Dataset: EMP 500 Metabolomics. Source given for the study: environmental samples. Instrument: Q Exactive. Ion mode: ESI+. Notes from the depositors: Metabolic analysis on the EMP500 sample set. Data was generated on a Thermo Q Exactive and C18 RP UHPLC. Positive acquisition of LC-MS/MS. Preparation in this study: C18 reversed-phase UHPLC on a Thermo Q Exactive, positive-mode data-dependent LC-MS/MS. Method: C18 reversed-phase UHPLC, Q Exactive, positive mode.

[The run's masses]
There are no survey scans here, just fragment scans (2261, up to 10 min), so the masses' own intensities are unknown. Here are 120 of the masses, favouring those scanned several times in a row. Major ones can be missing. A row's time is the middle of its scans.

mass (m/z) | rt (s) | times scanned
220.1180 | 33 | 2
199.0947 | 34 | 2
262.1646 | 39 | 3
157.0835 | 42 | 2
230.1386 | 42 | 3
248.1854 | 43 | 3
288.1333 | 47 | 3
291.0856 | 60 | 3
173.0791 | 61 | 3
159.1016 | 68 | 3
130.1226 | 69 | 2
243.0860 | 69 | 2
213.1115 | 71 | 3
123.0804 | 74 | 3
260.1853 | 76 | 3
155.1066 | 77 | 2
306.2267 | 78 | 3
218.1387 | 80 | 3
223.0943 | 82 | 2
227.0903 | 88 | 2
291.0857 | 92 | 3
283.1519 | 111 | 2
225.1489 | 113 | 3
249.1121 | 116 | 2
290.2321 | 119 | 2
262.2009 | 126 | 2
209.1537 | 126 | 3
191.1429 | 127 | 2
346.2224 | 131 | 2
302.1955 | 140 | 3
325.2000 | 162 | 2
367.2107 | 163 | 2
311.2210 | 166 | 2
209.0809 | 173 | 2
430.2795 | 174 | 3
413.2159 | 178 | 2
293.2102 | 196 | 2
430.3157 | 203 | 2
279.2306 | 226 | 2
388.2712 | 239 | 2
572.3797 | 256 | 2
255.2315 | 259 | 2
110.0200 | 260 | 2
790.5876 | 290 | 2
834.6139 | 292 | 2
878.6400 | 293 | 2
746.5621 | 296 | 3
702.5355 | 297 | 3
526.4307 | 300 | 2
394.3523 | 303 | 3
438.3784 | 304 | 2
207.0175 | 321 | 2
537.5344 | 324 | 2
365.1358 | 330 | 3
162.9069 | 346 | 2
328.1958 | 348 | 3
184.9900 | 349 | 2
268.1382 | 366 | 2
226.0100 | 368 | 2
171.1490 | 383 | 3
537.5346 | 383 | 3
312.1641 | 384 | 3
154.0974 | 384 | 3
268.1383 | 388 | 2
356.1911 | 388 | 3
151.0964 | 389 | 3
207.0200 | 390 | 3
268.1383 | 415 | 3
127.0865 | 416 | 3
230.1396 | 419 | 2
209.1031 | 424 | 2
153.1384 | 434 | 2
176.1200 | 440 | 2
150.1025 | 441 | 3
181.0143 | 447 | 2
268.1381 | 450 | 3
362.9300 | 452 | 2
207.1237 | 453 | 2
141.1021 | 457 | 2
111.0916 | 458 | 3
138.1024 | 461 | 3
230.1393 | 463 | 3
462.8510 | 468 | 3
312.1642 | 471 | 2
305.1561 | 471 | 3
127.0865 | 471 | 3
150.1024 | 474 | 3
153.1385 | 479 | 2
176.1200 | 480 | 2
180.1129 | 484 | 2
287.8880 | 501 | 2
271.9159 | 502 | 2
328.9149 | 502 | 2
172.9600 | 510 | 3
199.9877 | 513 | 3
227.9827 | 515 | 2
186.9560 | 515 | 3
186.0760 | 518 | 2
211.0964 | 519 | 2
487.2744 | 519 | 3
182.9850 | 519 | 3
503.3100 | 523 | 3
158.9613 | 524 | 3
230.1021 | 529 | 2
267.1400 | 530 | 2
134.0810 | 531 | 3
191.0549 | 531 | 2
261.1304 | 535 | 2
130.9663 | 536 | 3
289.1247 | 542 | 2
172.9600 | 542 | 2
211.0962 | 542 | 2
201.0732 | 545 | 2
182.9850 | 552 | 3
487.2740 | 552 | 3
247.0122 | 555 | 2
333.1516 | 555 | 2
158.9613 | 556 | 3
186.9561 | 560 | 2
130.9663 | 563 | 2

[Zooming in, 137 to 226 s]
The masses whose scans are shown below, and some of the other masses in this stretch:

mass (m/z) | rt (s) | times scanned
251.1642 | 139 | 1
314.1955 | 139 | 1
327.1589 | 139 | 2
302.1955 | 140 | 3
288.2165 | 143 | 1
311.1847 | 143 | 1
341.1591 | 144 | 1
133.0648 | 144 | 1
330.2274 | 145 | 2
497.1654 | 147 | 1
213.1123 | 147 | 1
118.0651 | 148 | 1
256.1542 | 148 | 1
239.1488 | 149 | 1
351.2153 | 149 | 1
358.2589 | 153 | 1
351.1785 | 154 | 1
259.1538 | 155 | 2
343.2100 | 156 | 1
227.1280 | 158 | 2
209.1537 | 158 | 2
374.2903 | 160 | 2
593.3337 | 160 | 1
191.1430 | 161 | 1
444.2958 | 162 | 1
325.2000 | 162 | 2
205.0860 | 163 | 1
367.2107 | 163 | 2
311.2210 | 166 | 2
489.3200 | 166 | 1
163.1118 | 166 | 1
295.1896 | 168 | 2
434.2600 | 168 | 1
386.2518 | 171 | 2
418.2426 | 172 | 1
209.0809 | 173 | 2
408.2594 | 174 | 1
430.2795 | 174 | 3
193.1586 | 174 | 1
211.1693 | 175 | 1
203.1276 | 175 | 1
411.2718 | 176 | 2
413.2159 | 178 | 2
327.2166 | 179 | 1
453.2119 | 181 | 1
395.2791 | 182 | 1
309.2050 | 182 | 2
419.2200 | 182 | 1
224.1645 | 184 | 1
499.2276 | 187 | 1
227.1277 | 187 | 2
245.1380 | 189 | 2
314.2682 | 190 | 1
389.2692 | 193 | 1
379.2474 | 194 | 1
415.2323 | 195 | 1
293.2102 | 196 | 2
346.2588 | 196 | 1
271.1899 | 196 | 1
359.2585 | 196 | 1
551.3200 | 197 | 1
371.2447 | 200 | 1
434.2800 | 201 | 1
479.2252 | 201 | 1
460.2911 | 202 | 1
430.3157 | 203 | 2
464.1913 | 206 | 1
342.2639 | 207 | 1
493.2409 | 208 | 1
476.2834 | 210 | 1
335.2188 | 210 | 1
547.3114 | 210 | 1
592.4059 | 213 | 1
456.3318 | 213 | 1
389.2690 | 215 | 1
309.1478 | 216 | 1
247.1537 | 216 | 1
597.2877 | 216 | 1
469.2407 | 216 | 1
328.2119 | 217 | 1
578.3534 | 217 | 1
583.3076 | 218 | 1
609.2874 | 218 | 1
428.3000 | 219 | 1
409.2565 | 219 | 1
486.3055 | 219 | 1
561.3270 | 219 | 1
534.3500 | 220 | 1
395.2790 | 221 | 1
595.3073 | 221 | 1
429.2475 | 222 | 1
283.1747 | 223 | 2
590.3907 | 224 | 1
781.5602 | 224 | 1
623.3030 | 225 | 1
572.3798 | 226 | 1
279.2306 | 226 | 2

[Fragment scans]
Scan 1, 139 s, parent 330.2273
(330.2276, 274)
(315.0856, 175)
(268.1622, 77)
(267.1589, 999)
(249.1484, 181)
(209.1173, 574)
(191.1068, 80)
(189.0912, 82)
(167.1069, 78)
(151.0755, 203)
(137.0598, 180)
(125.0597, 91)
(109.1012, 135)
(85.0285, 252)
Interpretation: C17H32NO5+; most likely C17H28O5 as [M+NH4]+. No structure assigned.
Structure candidates for C17H28O5 [M+NH4]+, most likely first: Arteether, CCOC1OC2OC3(C)CCC4C(C)CCC(C1C)C24OO3 (0.22) | not listed (0.78)
Peak formulas, by exact mass: 85.0285 = C4H5O2+ | 109.1012 = C8H13+ | 125.0597 = C7H9O2+ | 137.0598 = C8H9O2+ | 151.0755 = C9H11O2+ | 167.1069 = C10H15O2+ | 249.1484 = C15H21O3+ | 267.1589 = C15H23O4+ | 330.2276 = precursor

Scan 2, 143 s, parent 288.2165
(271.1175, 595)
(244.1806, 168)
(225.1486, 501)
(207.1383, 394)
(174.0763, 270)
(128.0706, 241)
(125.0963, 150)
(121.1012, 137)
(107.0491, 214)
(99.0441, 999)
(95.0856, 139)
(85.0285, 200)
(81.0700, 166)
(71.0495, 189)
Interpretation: Tentative composition C15H30NO4+.
Peak formulas, by exact mass: 71.0495 = C4H7O+ | 81.0700 = C6H9+ | 85.0285 = C4H5O2+ | 95.0856 = C7H11+ | 99.0441 = C5H7O2+ | 107.0491 = C7H7O+ | 121.1012 = C9H13+ | 125.0963 = C8H13O+ | 174.0763 = C7H12NO4+ | 207.1383 = C13H19O2+ | 225.1486 = C13H21O3+

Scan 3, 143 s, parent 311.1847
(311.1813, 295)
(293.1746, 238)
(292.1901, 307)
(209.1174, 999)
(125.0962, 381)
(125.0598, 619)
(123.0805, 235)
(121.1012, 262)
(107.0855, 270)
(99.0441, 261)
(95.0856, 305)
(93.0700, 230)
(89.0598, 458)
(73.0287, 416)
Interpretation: C17H27O5+; most likely C17H26O5 as [M+H]+. No structure assigned.
Peak formulas, by exact mass: 73.0287 = C3H5O2+ | 93.0700 = C7H9+ | 95.0856 = C7H11+ | 99.0441 = C5H7O2+ | 107.0855 = C8H11+ | 121.1012 = C9H13+ | 123.0805 = C8H11O+ | 125.0598 = C7H9O2+ | 125.0962 = C8H13O+ | 209.1174 = C12H17O3+ | 293.1746 = C17H25O4+ (H2O lost)

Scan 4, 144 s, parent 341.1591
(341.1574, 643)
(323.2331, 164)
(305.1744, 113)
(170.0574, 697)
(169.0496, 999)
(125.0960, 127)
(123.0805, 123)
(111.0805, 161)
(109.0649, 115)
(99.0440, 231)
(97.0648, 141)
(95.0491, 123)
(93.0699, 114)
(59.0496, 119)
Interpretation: Ranked ion formulas (unconfirmed): C17H25O7+, score 0.62. If right, neutral C17H24O7, [M+H]+. If C17H25O7+: peaks explained: 169.0496 C8H9O4+, 125.0960 C8H13O+, 123.0805 C8H11O+, 111.0805 C7H11O+, 109.0649 C7H9O+, 99.0440 C5H7O2+, 97.0648 C6H9O+, 95.0491 C6H7O+, 93.0699 C7H9+, 59.0496 C3H7O+.

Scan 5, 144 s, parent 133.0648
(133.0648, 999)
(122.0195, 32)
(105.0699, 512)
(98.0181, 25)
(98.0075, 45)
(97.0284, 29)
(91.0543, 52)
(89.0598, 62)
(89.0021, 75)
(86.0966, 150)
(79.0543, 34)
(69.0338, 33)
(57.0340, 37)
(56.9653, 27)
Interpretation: Neutral losses: CO to 105.0699, C2H2O to 91.0543. Fragments with one fitting formula: 105.0699 C8H9+, 91.0543 C7H7+, 86.0966 C5H12N+, 79.0543 C6H7+, 57.0340 C3H5O+. Possible markers: 86.0966 (leucine or isoleucine immonium).

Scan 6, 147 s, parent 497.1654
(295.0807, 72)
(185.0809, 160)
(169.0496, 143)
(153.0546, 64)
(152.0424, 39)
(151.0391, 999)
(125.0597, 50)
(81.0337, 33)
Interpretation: Tentatively COc1cc(C(=O)OCC2OC(Oc3cc(OC)c(OC)c(OC)c3)C(O)C(O)C2O)ccc1O or a related isomer (C23H28O12, [M+H]+). Likely class: Tannins.
Peak formulas, by exact mass: 125.0597 = C7H9O2+ | 151.0391 = C8H7O3+ | 153.0546 = C8H9O3+ | 169.0496 = C8H9O4+ | 185.0809 = C9H13O4+ | 295.0807 = C14H15O7+

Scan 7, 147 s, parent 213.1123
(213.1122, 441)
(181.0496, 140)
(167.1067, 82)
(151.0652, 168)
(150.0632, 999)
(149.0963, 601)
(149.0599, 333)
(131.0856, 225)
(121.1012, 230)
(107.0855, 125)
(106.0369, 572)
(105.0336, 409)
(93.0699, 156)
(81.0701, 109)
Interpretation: The ion is C11H17O4+. May be an in-source fragment.
Peak formulas, by exact mass: 81.0701 = C6H9+ | 93.0699 = C7H9+ | 105.0336 = C7H5O+ | 107.0855 = C8H11+ | 121.1012 = C9H13+ (C2H4O4 lost) | 131.0856 = C10H11+ | 149.0599 = C9H9O2+ | 149.0963 = C10H13O+ (CH2O2 + H2O lost) | 167.1067 = C10H15O2+ (CH2O2 lost) | 213.1122 = precursor

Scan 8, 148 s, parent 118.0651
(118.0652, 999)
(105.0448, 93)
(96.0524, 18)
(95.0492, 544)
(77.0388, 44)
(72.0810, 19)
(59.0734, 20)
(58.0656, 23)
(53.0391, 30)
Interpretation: Tentative composition C8H8N+.

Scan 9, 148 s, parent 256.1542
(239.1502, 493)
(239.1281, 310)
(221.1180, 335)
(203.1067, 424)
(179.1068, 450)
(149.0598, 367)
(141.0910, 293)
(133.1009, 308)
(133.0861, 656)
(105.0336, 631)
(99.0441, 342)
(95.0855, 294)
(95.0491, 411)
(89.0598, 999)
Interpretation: C13H22NO4+; most likely C13H18O4 as [M+NH4]+. No structure assigned. This scan alone may not settle the call.
Peak formulas, by exact mass: 89.0598 = C4H9O2+ | 95.0491 = C6H7O+ | 95.0855 = C7H11+ | 99.0441 = C5H7O2+ | 105.0336 = C7H5O+ | 133.0861 = C6H13O3+ | 133.1009 = C10H13+ | 141.0910 = C8H13O2+ | 179.1068 = C11H15O2+ (C2H7NO2 lost) | 203.1067 = C13H15O2+ (2 H2O + NH3 lost) | 221.1180 = C13H17O3+ (H2O + NH3 lost) | 239.1281 = C13H19O4+ (NH3 lost)

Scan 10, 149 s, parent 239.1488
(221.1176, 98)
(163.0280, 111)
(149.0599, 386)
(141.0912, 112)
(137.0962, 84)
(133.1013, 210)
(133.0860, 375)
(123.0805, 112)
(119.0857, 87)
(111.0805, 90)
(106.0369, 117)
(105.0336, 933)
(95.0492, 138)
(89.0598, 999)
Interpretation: Tentative composition C10H23O6+.
Structure candidates for C10H22O6 [M+H]+, most likely first: pentaethylene glycol, OCCOCCOCCOCCOCCO (0.43) | not listed (0.57)
Peak formulas, by exact mass: 89.0598 = C4H9O2+ | 95.0492 = C6H7O+ | 105.0336 = C7H5O+ | 111.0805 = C7H11O+ | 119.0857 = C9H11+ | 123.0805 = C8H11O+ | 133.0860 = C6H13O3+ | 137.0962 = C9H13O+ | 141.0912 = C8H13O2+

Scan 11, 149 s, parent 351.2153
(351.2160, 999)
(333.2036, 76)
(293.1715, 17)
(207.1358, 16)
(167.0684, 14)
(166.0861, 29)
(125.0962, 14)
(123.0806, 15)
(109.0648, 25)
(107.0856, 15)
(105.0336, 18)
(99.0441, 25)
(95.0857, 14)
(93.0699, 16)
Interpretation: The ion is C20H31O5+. This scan alone may not settle the call.
Peak formulas, by exact mass: 93.0699 = C7H9+ | 95.0857 = C7H11+ | 99.0441 = C5H7O2+ | 105.0336 = C7H5O+ | 107.0856 = C8H11+ | 109.0648 = C7H9O+ | 123.0806 = C8H11O+ | 125.0962 = C8H13O+ | 351.2160 = precursor

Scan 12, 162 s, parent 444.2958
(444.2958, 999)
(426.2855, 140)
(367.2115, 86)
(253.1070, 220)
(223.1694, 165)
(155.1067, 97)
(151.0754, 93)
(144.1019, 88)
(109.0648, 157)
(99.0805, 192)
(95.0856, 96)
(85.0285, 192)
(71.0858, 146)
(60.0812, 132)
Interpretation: Tentative composition C23H42NO7+.
Peak formulas, by exact mass: 60.0812 = C3H10N+ | 71.0858 = C5H11+ | 85.0285 = C4H5O2+ | 95.0856 = C7H11+ | 99.0805 = C6H11O+ | 109.0648 = C7H9O+ | 144.1019 = C7H14NO2+ | 151.0754 = C9H11O2+ | 155.1067 = C9H15O2+ | 223.1694 = C14H23O2+ | 367.2115 = C20H31O6+ | 426.2855 = C23H40NO6+ (H2O lost) | 444.2958 = precursor

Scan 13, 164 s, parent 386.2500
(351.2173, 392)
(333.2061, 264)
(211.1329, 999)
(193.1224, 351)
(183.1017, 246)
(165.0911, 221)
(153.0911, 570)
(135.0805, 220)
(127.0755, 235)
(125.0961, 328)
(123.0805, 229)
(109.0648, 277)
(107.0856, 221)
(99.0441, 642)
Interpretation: Fragments with one fitting formula: 135.0805 C9H11O+, 127.0755 C7H11O2+, 125.0961 C8H13O+, 123.0805 C8H11O+, 107.0856 C8H11+, 99.0441 C5H7O2+.

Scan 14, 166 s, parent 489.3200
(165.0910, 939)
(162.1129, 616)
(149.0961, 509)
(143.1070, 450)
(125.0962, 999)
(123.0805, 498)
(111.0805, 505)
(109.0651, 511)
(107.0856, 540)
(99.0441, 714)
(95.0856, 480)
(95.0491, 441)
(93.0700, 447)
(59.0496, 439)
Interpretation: Tentative composition C29H45O6+.
Peak formulas, by exact mass: 59.0496 = C3H7O+ | 93.0700 = C7H9+ | 95.0491 = C6H7O+ | 95.0856 = C7H11+ | 99.0441 = C5H7O2+ | 107.0856 = C8H11+ | 109.0651 = C7H9O+ | 111.0805 = C7H11O+ | 123.0805 = C8H11O+ | 125.0962 = C8H13O+ | 143.1070 = C8H15O2+ | 149.0961 = C10H13O+ | 165.0910 = C10H13O2+

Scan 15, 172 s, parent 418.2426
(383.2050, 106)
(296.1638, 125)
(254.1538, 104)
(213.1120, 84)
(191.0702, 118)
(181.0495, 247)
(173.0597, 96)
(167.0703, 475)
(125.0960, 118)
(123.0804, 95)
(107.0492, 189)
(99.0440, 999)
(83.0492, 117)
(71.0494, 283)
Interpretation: C20H36NO8+; most likely C20H32O8 as [M+NH4]+. No structure assigned.
Peak formulas, by exact mass: 71.0494 = C4H7O+ | 83.0492 = C5H7O+ | 99.0440 = C5H7O2+ | 107.0492 = C7H7O+ | 123.0804 = C8H11O+ | 125.0960 = C8H13O+ | 167.0703 = C9H11O3+ | 173.0597 = C11H9O2+ | 181.0495 = C9H9O4+ | 191.0702 = C11H11O3+ | 213.1120 = C11H17O4+ | 254.1538 = C17H20NO+ | 383.2050 = C20H31O7+ (H2O + NH3 lost)

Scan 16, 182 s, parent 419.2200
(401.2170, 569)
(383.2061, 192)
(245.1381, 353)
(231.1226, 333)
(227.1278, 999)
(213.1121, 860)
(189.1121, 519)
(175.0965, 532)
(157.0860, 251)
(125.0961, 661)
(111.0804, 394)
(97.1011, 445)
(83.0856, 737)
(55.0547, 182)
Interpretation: Fragments with one fitting formula: 157.0860 C8H13O3+, 97.1011 C7H13+, 83.0856 C6H11+, 55.0547 C4H7+. Ranked ion formulas (unconfirmed): C20H36O7P+, score 0.10.

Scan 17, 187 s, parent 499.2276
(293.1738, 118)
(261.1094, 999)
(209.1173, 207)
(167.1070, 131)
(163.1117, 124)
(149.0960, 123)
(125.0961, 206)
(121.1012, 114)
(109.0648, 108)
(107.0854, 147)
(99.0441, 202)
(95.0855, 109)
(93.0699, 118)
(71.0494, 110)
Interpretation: Tentative composition C26H36NaO8+. This scan alone may not settle the call.
Peak formulas, by exact mass: 71.0494 = C4H7O+ | 93.0699 = C7H9+ | 95.0855 = C7H11+ | 99.0441 = C5H7O2+ | 107.0854 = C8H11+ | 109.0648 = C7H9O+ | 121.1012 = C9H13+ | 125.0961 = C8H13O+ | 149.0960 = C10H13O+ | 163.1117 = C11H15O+ | 167.1070 = C10H15O2+ | 209.1173 = C12H17O3+ | 261.1094 = C13H18NaO4+

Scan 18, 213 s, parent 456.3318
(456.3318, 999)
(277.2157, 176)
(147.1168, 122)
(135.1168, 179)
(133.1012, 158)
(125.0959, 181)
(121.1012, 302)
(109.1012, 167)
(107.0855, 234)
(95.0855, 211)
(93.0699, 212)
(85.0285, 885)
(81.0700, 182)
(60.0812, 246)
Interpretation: [M+H]+ of CAR 18:2;O2, C25H45NO6 (rule-based lipid annotation).
Peak formulas, by exact mass: 60.0812 = C3H10N+ | 81.0700 = C6H9+ | 85.0285 = C4H5O2+ | 93.0699 = C7H9+ | 95.0855 = C7H11+ | 107.0855 = C8H11+ | 109.1012 = C8H13+ | 121.1012 = C9H13+ | 125.0959 = C8H13O+ | 133.1012 = C10H13+ | 135.1168 = C10H15+ | 147.1168 = C11H15+ | 277.2157 = C18H29O2+ | 456.3318 = precursor

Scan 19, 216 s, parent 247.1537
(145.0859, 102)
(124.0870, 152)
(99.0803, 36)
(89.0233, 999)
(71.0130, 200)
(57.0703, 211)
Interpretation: [M+H]+ of C12H22O5; best candidate, uncertain: dibutyl (s)-malate, CCCCOC(=O)CC(O)C(=O)OCCCC. Likely class: Hydroxy acids and derivatives.
Structure candidates for C12H22O5 [M+H]+, most likely first: dibutyl (s)-malate, CCCCOC(=O)CC(O)C(=O)OCCCC (0.67) | not listed (0.33)
Peak formulas, by exact mass: 57.0703 = C4H9+ | 71.0130 = C3H3O2+ | 89.0233 = C3H5O3+ | 145.0859 = C7H13O3+

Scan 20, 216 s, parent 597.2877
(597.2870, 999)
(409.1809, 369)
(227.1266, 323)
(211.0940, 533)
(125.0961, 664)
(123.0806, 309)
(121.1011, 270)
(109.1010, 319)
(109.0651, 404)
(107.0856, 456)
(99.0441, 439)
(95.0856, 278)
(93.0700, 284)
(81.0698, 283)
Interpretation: C28H46NaO12+; most likely C28H46O12 as [M+Na]+. No structure assigned. This scan alone may not settle the call.
Peak formulas, by exact mass: 81.0698 = C6H9+ | 93.0700 = C7H9+ | 95.0856 = C7H11+ | 99.0441 = C5H7O2+ | 107.0856 = C8H11+ | 109.0651 = C7H9O+ | 109.1010 = C8H13+ | 121.1011 = C9H13+ | 123.0806 = C8H11O+ | 125.0961 = C8H13O+ | 211.0940 = C9H16NaO4+ | 597.2870 = precursor

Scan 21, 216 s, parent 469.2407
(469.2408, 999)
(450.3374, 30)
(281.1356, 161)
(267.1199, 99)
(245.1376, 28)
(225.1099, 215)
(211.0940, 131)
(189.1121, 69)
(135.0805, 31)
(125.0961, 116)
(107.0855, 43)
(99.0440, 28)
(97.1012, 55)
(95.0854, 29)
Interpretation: Tentative composition C22H38NaO9+.
Peak formulas, by exact mass: 95.0854 = C7H11+ | 97.1012 = C7H13+ | 99.0440 = C5H7O2+ | 107.0855 = C8H11+ | 125.0961 = C8H13O+ | 135.0805 = C9H11O+ | 189.1121 = C9H17O4+ | 211.0940 = C9H16NaO4+ | 225.1099 = C10H18NaO4+ | 245.1376 = C12H21O5+ | 267.1199 = C12H20NaO5+ | 281.1356 = C13H22NaO5+ | 469.2408 = precursor

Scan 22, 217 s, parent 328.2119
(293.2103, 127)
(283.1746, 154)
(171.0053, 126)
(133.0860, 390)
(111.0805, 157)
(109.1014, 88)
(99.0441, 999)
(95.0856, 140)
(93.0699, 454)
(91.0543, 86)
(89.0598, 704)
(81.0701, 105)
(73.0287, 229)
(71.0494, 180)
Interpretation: C17H30NO5+; most likely C17H26O5 as [M+NH4]+. No structure assigned.
Peak formulas, by exact mass: 71.0494 = C4H7O+ | 73.0287 = C3H5O2+ | 81.0701 = C6H9+ | 91.0543 = C7H7+ | 93.0699 = C7H9+ | 95.0856 = C7H11+ | 99.0441 = C5H7O2+ | 109.1014 = C8H13+ | 111.0805 = C7H11O+

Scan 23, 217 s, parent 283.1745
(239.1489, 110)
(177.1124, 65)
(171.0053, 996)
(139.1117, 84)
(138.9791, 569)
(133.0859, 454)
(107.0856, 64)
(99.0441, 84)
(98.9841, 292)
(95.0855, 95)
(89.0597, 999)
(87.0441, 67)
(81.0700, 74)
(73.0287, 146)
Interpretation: [M+H]+ of C12H26O7; best candidate, uncertain: Hexaethylene glycol, OCCOCCOCCOCCOCCOCCO. Much of the strong signal is not assigned to this ion.

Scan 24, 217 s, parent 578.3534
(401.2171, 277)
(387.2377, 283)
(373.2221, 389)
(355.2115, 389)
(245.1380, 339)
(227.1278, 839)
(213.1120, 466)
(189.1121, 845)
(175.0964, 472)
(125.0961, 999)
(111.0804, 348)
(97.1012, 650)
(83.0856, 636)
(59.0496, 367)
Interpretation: Tentative composition C28H52NO11+.
Peak formulas, by exact mass: 59.0496 = C3H7O+ | 83.0856 = C6H11+ | 97.1012 = C7H13+ | 111.0804 = C7H11O+ | 125.0961 = C8H13O+ | 175.0964 = C8H15O4+ | 189.1121 = C9H17O4+ | 213.1120 = C11H17O4+ | 227.1278 = C12H19O4+ | 245.1380 = C12H21O5+ | 355.2115 = C19H31O6+ | 373.2221 = C19H33O7+ | 387.2377 = C20H35O7+ | 401.2171 = C20H33O8+

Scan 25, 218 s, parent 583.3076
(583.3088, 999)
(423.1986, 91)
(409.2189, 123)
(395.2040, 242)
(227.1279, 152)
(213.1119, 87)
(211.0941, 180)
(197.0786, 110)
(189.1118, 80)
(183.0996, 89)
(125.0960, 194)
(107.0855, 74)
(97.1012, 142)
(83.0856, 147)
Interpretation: Tentative composition C28H48NaO11+.
Peak formulas, by exact mass: 83.0856 = C6H11+ | 97.1012 = C7H13+ | 107.0855 = C8H11+ | 125.0960 = C8H13O+ | 183.0996 = C8H16NaO3+ | 189.1118 = C9H17O4+ | 197.0786 = C8H14NaO4+ | 211.0941 = C9H16NaO4+ | 213.1119 = C11H17O4+ | 227.1279 = C12H19O4+ | 395.2040 = C19H32NaO7+ | 409.2189 = C20H34NaO7+ | 423.1986 = C20H32NaO8+ | 583.3088 = precursor

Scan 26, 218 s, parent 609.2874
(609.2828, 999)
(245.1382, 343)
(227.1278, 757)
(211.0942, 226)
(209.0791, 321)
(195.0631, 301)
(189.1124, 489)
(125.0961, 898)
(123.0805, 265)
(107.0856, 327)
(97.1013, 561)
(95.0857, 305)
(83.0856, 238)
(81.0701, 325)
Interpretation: Fragments with one fitting formula: 123.0805 C8H11O+, 107.0856 C8H11+, 97.1013 C7H13+, 95.0857 C7H11+, 83.0856 C6H11+, 81.0701 C6H9+. Ranked ion formulas (unconfirmed): C29H46NaO12+, score 0.10.

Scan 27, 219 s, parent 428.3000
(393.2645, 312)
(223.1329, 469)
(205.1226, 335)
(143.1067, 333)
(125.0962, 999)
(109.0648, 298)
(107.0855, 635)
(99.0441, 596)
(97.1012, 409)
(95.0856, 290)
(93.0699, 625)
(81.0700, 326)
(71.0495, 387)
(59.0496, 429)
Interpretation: C23H42NO6+; most likely C23H38O6 as [M+NH4]+. No structure assigned.
Peak formulas, by exact mass: 59.0496 = C3H7O+ | 71.0495 = C4H7O+ | 81.0700 = C6H9+ | 93.0699 = C7H9+ | 95.0856 = C7H11+ | 97.1012 = C7H13+ | 99.0441 = C5H7O2+ | 107.0855 = C8H11+ | 109.0648 = C7H9O+ | 125.0962 = C8H13O+ | 143.1067 = C8H15O2+ | 205.1226 = C13H17O2+ | 223.1329 = C13H19O3+ | 393.2645 = C23H37O5+ (H2O + NH3 lost)

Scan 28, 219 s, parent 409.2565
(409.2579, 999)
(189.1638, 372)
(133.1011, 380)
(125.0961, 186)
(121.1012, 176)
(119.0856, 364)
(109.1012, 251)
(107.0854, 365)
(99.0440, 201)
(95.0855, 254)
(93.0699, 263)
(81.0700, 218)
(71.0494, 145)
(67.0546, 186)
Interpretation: C21H38NaO6+; most likely C21H38O6 as [M+Na]+. No structure assigned. This ion alone may not settle the call.
Peak formulas, by exact mass: 67.0546 = C5H7+ | 71.0494 = C4H7O+ | 81.0700 = C6H9+ | 93.0699 = C7H9+ | 95.0855 = C7H11+ | 99.0440 = C5H7O2+ | 107.0854 = C8H11+ | 109.1012 = C8H13+ | 119.0856 = C9H11+ | 121.1012 = C9H13+ | 125.0961 = C8H13O+ | 133.1011 = C10H13+ | 189.1638 = C14H21+ | 409.2579 = precursor

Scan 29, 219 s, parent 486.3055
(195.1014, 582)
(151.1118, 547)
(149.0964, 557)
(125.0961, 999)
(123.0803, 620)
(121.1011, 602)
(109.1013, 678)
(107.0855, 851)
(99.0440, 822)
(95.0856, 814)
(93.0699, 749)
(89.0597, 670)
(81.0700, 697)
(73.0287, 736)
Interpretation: Tentative composition C25H44NO8+. This scan alone may not settle the call.
Peak formulas, by exact mass: 73.0287 = C3H5O2+ | 81.0700 = C6H9+ | 89.0597 = C4H9O2+ | 93.0699 = C7H9+ | 95.0856 = C7H11+ | 99.0440 = C5H7O2+ | 107.0855 = C8H11+ | 109.1013 = C8H13+ | 121.1011 = C9H13+ | 123.0803 = C8H11O+ | 125.0961 = C8H13O+ | 149.0964 = C10H13O+ | 151.1118 = C10H15O+ | 195.1014 = C11H15O3+

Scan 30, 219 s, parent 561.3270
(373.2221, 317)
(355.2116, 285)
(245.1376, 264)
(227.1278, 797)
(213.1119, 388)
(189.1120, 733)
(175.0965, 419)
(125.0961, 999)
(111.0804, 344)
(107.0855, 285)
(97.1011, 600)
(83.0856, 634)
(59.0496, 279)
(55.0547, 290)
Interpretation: Tentative composition C28H49O11+.
Peak formulas, by exact mass: 55.0547 = C4H7+ | 59.0496 = C3H7O+ | 83.0856 = C6H11+ | 97.1011 = C7H13+ | 107.0855 = C8H11+ | 111.0804 = C7H11O+ | 125.0961 = C8H13O+ | 175.0965 = C8H15O4+ | 189.1120 = C9H17O4+ | 213.1119 = C11H17O4+ | 227.1278 = C12H19O4+ | 245.1376 = C12H21O5+ | 355.2116 = C19H31O6+ | 373.2221 = C19H33O7+

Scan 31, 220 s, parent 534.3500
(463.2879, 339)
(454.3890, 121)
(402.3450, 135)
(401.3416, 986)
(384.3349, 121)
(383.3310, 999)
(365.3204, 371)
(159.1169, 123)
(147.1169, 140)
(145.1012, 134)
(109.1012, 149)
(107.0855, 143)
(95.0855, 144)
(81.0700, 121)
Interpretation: Fragments with one fitting formula: 159.1169 C12H15+, 147.1169 C11H15+, 145.1012 C11H13+, 109.1012 C8H13+, 107.0855 C8H11+, 95.0855 C7H11+, 81.0700 C6H9+.

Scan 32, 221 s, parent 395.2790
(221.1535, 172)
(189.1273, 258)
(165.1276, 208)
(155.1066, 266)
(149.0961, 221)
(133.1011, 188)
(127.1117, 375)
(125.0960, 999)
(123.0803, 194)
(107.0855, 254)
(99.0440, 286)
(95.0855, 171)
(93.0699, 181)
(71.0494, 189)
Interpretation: Tentative composition C23H39O5+. This scan alone may not settle the call.
Peak formulas, by exact mass: 71.0494 = C4H7O+ | 93.0699 = C7H9+ | 95.0855 = C7H11+ | 99.0440 = C5H7O2+ | 107.0855 = C8H11+ | 123.0803 = C8H11O+ | 125.0960 = C8H13O+ | 127.1117 = C8H15O+ | 133.1011 = C10H13+ | 149.0961 = C10H13O+ | 155.1066 = C9H15O2+ | 165.1276 = C11H17O+ | 189.1273 = C13H17O+ | 221.1535 = C14H21O2+

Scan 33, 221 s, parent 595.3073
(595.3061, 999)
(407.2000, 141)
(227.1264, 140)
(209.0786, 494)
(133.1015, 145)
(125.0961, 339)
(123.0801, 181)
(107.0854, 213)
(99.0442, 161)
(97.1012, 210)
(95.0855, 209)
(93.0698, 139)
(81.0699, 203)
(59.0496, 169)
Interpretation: Fragments with one fitting formula: 133.1015 C10H13+, 107.0854 C8H11+, 99.0442 C5H7O2+, 97.1012 C7H13+, 95.0855 C7H11+, 93.0698 C7H9+, 81.0699 C6H9+, 59.0496 C3H7O+.

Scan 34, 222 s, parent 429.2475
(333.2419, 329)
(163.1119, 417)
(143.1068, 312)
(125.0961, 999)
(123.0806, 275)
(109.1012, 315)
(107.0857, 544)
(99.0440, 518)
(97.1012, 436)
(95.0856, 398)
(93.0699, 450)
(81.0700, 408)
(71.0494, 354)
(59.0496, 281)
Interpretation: C22H37O8+; most likely C22H36O8 as [M+H]+. No structure assigned.
Peak formulas, by exact mass: 59.0496 = C3H7O+ | 71.0494 = C4H7O+ | 81.0700 = C6H9+ | 93.0699 = C7H9+ | 95.0856 = C7H11+ | 97.1012 = C7H13+ | 99.0440 = C5H7O2+ | 107.0857 = C8H11+ | 109.1012 = C8H13+ | 123.0806 = C8H11O+ | 125.0961 = C8H13O+ | 143.1068 = C8H15O2+ | 163.1119 = C11H15O+ | 333.2419 = C21H33O3+ (CH4O5 lost)

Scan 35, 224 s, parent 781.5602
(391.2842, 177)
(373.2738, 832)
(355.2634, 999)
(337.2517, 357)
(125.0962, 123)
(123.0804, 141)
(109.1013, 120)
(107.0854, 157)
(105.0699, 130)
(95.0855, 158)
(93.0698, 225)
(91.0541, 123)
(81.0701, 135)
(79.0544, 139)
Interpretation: Tentative composition C48H77O8+.
Peak formulas, by exact mass: 79.0544 = C6H7+ | 81.0701 = C6H9+ | 91.0541 = C7H7+ | 93.0698 = C7H9+ | 95.0855 = C7H11+ | 105.0699 = C8H9+ | 107.0854 = C8H11+ | 109.1013 = C8H13+ | 123.0804 = C8H11O+ | 125.0962 = C8H13O+ | 337.2517 = C24H33O+ | 355.2634 = C24H35O2+ | 373.2738 = C24H37O3+ | 391.2842 = C24H39O4+

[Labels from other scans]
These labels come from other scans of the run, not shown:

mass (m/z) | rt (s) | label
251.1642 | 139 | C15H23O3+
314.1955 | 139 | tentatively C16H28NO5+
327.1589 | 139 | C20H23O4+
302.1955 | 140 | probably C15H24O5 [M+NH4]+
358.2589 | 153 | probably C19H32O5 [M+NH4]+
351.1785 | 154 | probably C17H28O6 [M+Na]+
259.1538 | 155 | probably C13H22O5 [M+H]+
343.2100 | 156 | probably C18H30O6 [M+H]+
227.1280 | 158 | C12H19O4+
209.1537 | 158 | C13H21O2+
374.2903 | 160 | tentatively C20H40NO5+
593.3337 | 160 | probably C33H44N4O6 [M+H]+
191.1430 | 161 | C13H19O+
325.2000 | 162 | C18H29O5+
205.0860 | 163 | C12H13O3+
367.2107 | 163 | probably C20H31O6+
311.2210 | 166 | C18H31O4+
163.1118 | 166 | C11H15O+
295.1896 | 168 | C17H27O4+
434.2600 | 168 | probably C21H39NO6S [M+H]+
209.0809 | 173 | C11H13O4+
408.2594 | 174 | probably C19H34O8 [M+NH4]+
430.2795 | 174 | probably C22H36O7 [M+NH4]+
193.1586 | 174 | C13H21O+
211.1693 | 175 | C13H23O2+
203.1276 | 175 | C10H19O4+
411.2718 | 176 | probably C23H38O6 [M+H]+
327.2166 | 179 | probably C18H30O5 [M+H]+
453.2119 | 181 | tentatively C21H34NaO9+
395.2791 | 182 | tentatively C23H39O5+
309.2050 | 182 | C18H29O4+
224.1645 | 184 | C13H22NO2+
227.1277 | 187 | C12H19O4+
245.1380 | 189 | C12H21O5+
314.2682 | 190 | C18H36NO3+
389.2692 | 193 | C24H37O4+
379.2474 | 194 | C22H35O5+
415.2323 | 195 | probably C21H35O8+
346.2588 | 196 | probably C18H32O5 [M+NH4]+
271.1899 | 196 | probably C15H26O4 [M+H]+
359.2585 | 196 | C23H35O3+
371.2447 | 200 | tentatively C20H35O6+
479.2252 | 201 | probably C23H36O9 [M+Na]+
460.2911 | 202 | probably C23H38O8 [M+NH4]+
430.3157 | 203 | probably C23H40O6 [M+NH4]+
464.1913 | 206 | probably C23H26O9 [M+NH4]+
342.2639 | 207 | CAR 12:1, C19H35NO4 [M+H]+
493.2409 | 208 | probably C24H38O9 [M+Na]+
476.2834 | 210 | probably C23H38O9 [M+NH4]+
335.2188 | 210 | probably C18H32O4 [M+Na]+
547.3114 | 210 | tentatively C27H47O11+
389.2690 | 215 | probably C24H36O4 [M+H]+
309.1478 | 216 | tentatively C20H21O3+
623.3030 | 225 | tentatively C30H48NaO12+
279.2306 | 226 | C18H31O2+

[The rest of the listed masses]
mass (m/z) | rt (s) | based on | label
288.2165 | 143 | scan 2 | tentatively C15H30NO4+
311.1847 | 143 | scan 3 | probably C17H26O5 [M+H]+
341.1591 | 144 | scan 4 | no label
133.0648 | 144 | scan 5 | no label
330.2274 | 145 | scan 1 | probably C17H28O5 [M+NH4]+
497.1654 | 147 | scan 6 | tentatively COc1cc(C(=O)OCC2OC(Oc3cc(OC)c(OC)c(OC)c3)C(O)C(O)C2O)ccc1O or an isomer, C23H28O12 [M+H]+
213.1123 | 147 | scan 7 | C11H17O4+
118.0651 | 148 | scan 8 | tentatively C8H8N+
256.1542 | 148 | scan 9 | probably C13H18O4 [M+NH4]+
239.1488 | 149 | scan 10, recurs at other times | tentatively C10H23O6+ (perhaps background, or a peak's tail)
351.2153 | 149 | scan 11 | probably C20H31O5+
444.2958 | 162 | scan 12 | tentatively C23H42NO7+
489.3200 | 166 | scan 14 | tentatively C29H45O6+
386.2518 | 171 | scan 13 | no label
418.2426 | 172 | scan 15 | probably C20H32O8 [M+NH4]+
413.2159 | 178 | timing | probably [M+Na]+ of the molecule that gives 408.2594 (C19H34O8)
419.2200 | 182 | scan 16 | no label
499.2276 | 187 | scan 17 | tentatively C26H36NaO8+
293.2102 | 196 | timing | probably [M+H-2H2O]+ of the molecule that gives 346.2588 (C18H32O5)
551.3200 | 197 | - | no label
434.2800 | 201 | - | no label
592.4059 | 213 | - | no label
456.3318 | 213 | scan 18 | CAR 18:2;O2, C25H45NO6 [M+H]+
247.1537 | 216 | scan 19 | tentatively dibutyl (s)-malate, C12H22O5 [M+H]+, usually a lab contaminant
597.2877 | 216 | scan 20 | probably C28H46O12 [M+Na]+
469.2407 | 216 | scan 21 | tentatively C22H38NaO9+
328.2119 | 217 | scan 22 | probably C17H26O5 [M+NH4]+
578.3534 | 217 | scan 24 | tentatively C28H52NO11+
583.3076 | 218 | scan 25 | tentatively C28H48NaO11+
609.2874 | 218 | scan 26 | no label
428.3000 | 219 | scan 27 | probably C23H38O6 [M+NH4]+
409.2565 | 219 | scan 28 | probably C21H38O6 [M+Na]+
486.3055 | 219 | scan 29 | tentatively C25H44NO8+
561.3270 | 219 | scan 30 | tentatively C28H49O11+
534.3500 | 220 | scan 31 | no label
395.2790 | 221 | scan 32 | tentatively C23H39O5+
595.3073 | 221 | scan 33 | no label
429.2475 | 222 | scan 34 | probably C22H36O8 [M+H]+
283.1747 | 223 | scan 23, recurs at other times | tentatively Hexaethylene glycol, C12H26O7 [M+H]+ (the spectrum may be mixed), usually a lab contaminant (perhaps background, or a peak's tail)
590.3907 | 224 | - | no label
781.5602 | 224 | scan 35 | tentatively C48H77O8+
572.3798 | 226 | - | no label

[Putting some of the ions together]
- At 174 s, 2 masses probably come from one molecule, C19H34O8: 408.2594 [M+NH4]+ and 413.2159 [M+Na]+.
- At 196 s, 2 masses probably come from one molecule, C18H32O5: 346.2588 [M+NH4]+ and 293.2102 [M+H-2H2O]+.